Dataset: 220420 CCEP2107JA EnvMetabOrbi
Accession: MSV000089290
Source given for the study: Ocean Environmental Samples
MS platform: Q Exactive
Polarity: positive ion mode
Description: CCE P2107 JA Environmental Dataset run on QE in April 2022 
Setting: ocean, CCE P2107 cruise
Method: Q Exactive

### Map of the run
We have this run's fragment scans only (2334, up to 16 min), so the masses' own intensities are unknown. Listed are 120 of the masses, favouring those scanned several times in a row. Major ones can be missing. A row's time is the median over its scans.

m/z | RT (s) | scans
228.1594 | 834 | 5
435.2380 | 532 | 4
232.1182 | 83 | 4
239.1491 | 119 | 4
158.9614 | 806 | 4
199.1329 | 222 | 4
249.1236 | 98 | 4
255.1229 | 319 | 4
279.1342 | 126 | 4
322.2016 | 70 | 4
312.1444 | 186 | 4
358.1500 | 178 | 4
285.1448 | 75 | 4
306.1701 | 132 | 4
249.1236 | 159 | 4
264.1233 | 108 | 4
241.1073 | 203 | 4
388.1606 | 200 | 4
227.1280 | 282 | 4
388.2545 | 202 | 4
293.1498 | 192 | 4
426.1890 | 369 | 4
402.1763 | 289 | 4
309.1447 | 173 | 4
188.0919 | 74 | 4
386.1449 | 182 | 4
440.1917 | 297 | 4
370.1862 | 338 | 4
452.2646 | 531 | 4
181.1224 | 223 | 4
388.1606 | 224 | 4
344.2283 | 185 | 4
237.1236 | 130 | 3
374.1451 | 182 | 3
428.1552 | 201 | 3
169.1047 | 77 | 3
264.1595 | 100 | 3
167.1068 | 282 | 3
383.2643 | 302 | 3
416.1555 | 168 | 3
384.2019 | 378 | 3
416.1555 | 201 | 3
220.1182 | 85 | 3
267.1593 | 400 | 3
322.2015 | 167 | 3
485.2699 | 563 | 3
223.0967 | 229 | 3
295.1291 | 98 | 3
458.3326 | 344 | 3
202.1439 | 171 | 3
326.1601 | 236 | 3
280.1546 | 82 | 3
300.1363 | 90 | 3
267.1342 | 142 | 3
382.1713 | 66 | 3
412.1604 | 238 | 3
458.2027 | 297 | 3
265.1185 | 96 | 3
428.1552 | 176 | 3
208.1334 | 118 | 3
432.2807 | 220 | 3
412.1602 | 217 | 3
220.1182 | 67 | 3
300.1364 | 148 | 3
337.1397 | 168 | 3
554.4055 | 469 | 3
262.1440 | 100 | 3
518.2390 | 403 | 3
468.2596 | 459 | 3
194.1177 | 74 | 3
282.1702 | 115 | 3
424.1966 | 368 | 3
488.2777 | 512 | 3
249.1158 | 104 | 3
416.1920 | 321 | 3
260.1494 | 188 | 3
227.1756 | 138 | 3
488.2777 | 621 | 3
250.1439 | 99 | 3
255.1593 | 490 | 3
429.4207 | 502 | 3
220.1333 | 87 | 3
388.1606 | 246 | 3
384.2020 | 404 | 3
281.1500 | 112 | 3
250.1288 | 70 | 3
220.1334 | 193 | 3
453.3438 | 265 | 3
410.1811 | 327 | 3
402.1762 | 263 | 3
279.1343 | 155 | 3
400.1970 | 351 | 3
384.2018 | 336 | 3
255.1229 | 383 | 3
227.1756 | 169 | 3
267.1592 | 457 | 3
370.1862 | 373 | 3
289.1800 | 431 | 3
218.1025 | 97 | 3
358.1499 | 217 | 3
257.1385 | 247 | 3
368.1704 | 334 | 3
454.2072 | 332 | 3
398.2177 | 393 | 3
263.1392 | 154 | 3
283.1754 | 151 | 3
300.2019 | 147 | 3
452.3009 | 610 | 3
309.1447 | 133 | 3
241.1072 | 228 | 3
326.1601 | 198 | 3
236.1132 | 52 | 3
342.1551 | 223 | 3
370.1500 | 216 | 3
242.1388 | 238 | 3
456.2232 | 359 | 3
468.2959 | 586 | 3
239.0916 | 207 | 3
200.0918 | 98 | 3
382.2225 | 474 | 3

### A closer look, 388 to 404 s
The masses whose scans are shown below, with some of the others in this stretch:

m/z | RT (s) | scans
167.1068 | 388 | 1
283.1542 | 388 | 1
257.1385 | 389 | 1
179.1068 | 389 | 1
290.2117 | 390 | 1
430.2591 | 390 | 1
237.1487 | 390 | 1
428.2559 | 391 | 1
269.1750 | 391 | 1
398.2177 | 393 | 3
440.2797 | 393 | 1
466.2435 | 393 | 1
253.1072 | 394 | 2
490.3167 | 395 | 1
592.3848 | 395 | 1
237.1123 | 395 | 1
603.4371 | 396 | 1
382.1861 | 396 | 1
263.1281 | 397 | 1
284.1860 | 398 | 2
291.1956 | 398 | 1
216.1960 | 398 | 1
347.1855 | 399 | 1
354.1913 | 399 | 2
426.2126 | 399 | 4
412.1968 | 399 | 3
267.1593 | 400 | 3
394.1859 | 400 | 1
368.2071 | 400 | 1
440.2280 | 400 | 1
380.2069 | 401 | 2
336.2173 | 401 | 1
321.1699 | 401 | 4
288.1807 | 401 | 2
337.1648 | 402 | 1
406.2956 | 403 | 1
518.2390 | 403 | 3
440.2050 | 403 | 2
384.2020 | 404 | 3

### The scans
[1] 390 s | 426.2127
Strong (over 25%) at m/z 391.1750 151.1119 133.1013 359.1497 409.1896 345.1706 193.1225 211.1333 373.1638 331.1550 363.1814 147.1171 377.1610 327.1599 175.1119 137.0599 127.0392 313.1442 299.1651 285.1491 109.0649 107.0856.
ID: The ion is C21H32NO8+. Confidence 0.99.

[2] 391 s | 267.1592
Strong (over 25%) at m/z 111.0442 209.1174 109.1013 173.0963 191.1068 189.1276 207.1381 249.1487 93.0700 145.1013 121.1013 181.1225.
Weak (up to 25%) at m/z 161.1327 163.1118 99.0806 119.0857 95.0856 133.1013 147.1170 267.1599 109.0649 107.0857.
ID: The ion is C15H23O4+. Confidence 1.00.

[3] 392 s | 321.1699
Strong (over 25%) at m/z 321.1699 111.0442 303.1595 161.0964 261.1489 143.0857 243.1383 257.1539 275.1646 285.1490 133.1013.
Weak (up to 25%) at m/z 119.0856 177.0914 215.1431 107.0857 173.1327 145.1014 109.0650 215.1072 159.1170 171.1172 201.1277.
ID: Fragment formulas: 303.1595 C18H23O4+, 111.0442 C6H7O2+. The ion is C18H25O5+. Confidence 0.99.

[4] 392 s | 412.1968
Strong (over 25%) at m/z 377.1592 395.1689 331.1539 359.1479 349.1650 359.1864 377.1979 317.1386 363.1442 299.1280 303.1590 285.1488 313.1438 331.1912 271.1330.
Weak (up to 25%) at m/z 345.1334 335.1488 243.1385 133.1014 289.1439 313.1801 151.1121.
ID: Fragment formulas: 377.1592 C20H25O7+, 349.1650 C19H25O6+, 331.1539 C19H23O5+, 317.1386 C18H21O5+. C20H30NO8+; most likely C20H26O8 as [M+NH4]+. No structure assigned. Confidence 0.94.

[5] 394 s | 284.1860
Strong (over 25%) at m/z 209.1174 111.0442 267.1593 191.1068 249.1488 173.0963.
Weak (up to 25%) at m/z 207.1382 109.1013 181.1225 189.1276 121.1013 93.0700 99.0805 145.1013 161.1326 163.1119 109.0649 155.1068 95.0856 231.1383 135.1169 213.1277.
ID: Assigned product ions: 209.1174 C12H17O3+, 111.0442 C6H7O2+. C15H26NO4+; most likely C15H22O4 as [M+NH4]+. No structure assigned. Confidence 1.00.

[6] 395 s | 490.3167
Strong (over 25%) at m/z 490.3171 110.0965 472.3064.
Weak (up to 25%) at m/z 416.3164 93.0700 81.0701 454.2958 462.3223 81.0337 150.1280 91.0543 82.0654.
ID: The ion is C28H44NO6+. Confidence 1.00.

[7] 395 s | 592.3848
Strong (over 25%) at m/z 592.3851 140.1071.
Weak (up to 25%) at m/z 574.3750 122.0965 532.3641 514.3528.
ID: Assigned ions: 574.3750 C33H52NO7+, 532.3641 C31H50NO6+, 140.1071 C8H14NO+, 122.0965 C8H12N+. The ion is C33H54NO8+. Confidence 0.91.

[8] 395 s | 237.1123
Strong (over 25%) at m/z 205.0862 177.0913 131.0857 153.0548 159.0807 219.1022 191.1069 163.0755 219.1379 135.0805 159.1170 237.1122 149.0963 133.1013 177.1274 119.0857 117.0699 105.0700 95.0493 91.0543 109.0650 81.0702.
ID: The ion is C13H17O4+. Confidence 1.00.

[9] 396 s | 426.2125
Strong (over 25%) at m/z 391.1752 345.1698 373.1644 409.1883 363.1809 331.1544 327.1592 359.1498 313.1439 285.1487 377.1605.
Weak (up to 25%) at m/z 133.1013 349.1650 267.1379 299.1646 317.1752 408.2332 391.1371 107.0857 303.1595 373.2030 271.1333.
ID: Fragment formulas: 391.1752 C21H27O7+, 373.1644 C21H25O6+, 363.1809 C20H27O6+, 345.1698 C20H25O5+. C21H32NO8+; most likely C21H28O8 as [M+NH4]+. No structure assigned. Confidence 0.92.

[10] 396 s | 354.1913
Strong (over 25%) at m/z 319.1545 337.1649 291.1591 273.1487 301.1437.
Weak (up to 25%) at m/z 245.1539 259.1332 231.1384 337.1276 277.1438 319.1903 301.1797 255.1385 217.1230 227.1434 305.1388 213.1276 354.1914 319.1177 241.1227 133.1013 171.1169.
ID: Fragment formulas: 337.1649 C18H25O6+, 319.1545 C18H23O5+, 291.1591 C17H23O4+, 273.1487 C17H21O3+. C18H28NO6+; most likely C18H24O6 as [M+NH4]+. No structure assigned. Confidence 0.99.

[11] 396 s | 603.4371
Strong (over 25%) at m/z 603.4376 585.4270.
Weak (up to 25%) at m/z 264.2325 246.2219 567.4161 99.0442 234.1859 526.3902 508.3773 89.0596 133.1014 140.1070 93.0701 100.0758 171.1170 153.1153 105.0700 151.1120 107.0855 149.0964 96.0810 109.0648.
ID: The ion is C35H59N2O6+. Confidence 0.98.

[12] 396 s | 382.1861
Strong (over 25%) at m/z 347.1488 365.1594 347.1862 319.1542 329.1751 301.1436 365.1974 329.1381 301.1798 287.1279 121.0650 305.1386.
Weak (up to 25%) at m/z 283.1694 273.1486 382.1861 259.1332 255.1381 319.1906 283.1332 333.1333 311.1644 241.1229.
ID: C19H28NO7+; most likely C19H24O7 as [M+NH4]+. No structure assigned. Confidence 0.95.

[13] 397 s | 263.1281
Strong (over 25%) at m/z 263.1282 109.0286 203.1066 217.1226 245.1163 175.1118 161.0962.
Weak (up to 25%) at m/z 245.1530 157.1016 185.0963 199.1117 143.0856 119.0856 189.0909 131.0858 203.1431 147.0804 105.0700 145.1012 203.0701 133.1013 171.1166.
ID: Assigned ions: 217.1226 C14H17O2+, 203.1066 C13H15O2+, 175.1118 C12H15O+, 161.0962 C11H13O+, 157.1016 C12H13+, 109.0286 C6H5O2+. C15H19O4+; most likely C15H18O4 as [M+H]+. No structure assigned. Confidence 0.85.

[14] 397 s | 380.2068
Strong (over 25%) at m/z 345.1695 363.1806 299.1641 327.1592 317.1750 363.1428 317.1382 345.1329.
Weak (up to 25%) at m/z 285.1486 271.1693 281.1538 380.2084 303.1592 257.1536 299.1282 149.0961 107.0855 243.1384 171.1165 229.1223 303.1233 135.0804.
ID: C20H30NO6+; most likely C20H26O6 as [M+NH4]+. No structure assigned. Confidence 0.97.

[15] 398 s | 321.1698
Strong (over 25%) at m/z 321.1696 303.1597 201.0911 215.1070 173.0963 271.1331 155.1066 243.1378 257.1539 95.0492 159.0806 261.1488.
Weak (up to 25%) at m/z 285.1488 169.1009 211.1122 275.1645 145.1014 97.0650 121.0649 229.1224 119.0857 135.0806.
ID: The ion is C18H25O5+. Confidence 1.00.

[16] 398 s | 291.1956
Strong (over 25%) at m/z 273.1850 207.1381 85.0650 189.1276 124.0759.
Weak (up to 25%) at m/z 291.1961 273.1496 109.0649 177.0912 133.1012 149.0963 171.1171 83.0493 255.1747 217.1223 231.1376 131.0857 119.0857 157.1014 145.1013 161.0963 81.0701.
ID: Fragments: 273.1850 C18H25O2+, 207.1381 C13H19O2+. The ion is C18H27O3+. Confidence 1.00.

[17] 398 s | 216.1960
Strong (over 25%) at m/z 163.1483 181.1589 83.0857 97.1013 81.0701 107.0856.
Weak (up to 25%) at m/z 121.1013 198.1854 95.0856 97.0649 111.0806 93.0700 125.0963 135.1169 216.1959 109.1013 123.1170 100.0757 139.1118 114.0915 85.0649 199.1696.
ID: The ion is C12H26NO2+. Confidence 1.00.

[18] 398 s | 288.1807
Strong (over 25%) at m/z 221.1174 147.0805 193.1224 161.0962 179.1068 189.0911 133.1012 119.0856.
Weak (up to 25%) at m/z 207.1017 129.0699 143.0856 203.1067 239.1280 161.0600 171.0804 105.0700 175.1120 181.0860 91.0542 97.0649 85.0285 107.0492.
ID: Assigned product ions: 221.1174 C13H17O3+, 193.1224 C12H17O2+, 147.0805 C10H11O+. The ion is C14H26NO5+. Confidence 1.00.

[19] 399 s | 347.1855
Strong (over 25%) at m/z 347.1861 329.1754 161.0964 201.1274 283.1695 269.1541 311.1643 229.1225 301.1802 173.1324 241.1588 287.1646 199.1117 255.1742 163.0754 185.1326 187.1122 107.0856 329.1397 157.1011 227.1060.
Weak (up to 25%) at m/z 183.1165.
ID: The ion is C20H27O5+. Confidence 1.00.

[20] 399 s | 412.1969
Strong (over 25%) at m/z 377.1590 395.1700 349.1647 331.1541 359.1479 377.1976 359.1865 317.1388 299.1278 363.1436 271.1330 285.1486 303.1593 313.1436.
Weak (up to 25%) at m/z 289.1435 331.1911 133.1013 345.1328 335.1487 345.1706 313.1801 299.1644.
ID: Assigned product ions: 395.1700 C20H27O8+, 377.1590 C20H25O7+. C20H30NO8+; most likely C20H26O8 as [M+NH4]+. No structure assigned. Confidence 0.94.

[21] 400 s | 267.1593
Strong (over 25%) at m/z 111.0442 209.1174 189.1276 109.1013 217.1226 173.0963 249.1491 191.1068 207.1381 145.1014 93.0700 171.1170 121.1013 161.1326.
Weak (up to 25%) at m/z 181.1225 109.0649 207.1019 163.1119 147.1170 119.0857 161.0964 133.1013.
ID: Appears at about the same time as scan 5, and together they fit one molecule, C15H22O4, as [M+NH4]+ there and [M+H]+ here. That would make the ion C15H23O4+.

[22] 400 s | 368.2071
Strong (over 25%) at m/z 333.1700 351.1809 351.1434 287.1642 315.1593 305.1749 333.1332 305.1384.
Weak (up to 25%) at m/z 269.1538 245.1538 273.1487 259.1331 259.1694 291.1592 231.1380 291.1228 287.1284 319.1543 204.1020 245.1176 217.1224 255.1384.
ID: C19H30NO6+; most likely C19H26O6 as [M+NH4]+. No structure assigned. Confidence 0.98.

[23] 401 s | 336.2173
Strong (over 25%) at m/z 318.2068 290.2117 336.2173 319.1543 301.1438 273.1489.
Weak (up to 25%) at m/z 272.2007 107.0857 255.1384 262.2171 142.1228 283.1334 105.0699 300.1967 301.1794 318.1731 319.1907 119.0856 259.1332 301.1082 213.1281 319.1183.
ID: Assigned product ions: 318.2068 C19H28NO3+, 290.2117 C18H28NO2+. The ion is C19H30NO4+. Confidence 0.98.

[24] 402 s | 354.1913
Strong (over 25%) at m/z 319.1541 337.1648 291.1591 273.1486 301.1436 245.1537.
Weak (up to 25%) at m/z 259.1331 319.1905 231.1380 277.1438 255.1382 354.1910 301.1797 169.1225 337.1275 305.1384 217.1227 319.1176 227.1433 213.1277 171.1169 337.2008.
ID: Assigned ions: 337.1648 C18H25O6+, 319.1541 C18H23O5+, 291.1591 C17H23O4+. C18H28NO6+; most likely C18H24O6 as [M+NH4]+. No structure assigned. Confidence 0.98.

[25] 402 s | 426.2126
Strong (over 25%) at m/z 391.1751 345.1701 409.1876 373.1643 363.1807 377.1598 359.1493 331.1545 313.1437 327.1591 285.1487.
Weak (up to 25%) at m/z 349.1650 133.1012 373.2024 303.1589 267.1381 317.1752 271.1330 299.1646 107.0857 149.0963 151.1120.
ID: Assigned ions: 391.1751 C21H27O7+, 377.1598 C20H25O7+, 373.1643 C21H25O6+, 363.1807 C20H27O6+, 359.1493 C20H23O6+, 345.1701 C20H25O5+. C21H32NO8+; most likely C21H28O8 as [M+NH4]+. No structure assigned. Confidence 0.97.

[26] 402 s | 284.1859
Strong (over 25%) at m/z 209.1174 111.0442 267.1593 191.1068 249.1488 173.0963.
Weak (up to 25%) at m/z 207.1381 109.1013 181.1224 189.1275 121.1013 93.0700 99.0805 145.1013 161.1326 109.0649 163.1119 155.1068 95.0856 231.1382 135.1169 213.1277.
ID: Peaks explained: 267.1593 C15H23O4+, 209.1174 C12H17O3+, 191.1068 C12H15O2+, 111.0442 C6H7O2+. C15H26NO4+; most likely C15H22O4 as [M+NH4]+. No structure assigned. Confidence 1.00.

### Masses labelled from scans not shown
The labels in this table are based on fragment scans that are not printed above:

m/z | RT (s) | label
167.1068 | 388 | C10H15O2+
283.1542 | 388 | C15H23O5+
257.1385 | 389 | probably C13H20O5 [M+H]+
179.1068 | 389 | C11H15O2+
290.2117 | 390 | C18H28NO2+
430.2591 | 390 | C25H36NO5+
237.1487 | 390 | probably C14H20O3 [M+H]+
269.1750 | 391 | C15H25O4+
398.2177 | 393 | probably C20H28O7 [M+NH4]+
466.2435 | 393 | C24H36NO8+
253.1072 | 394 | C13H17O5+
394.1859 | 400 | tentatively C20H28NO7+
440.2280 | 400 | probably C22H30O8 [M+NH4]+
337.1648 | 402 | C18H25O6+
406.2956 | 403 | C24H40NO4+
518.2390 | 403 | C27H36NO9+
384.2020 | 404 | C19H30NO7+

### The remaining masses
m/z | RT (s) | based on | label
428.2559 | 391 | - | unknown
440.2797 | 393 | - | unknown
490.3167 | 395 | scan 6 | C28H44NO6+
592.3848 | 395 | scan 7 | C33H54NO8+
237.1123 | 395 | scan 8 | C13H17O4+
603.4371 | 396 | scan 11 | C35H59N2O6+
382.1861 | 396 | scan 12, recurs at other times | probably C19H24O7 [M+NH4]+ (perhaps background, or a peak's tail)
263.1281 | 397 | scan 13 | probably C15H18O4 [M+H]+
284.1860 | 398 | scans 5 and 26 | probably C15H22O4 [M+NH4]+
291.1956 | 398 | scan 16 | C18H27O3+
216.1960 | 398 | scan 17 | C12H26NO2+
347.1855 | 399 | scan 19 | C20H27O5+
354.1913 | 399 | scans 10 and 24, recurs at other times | probably C18H24O6 [M+NH4]+ (perhaps background, or a peak's tail)
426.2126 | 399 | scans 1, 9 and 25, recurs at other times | probably C21H28O8 [M+NH4]+ (perhaps background, or a peak's tail)
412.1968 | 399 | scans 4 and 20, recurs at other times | probably C20H26O8 [M+NH4]+ (perhaps background, or a peak's tail)
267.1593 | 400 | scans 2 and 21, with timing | probably [M+H]+ of the molecule that gives 284.1860 (C15H22O4)
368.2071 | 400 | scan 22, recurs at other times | probably C19H26O6 [M+NH4]+ (perhaps background, or a peak's tail)
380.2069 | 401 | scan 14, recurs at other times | probably C20H26O6 [M+NH4]+ (perhaps background, or a peak's tail)
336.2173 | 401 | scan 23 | C19H30NO4+
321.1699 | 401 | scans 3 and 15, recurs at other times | C18H25O5+ (perhaps background, or a peak's tail)
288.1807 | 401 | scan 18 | C14H26NO5+
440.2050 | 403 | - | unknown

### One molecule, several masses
- At 398 s, 2 masses probably come from one molecule, C15H22O4: 284.1860 [M+NH4]+ and 267.1593 [M+H]+.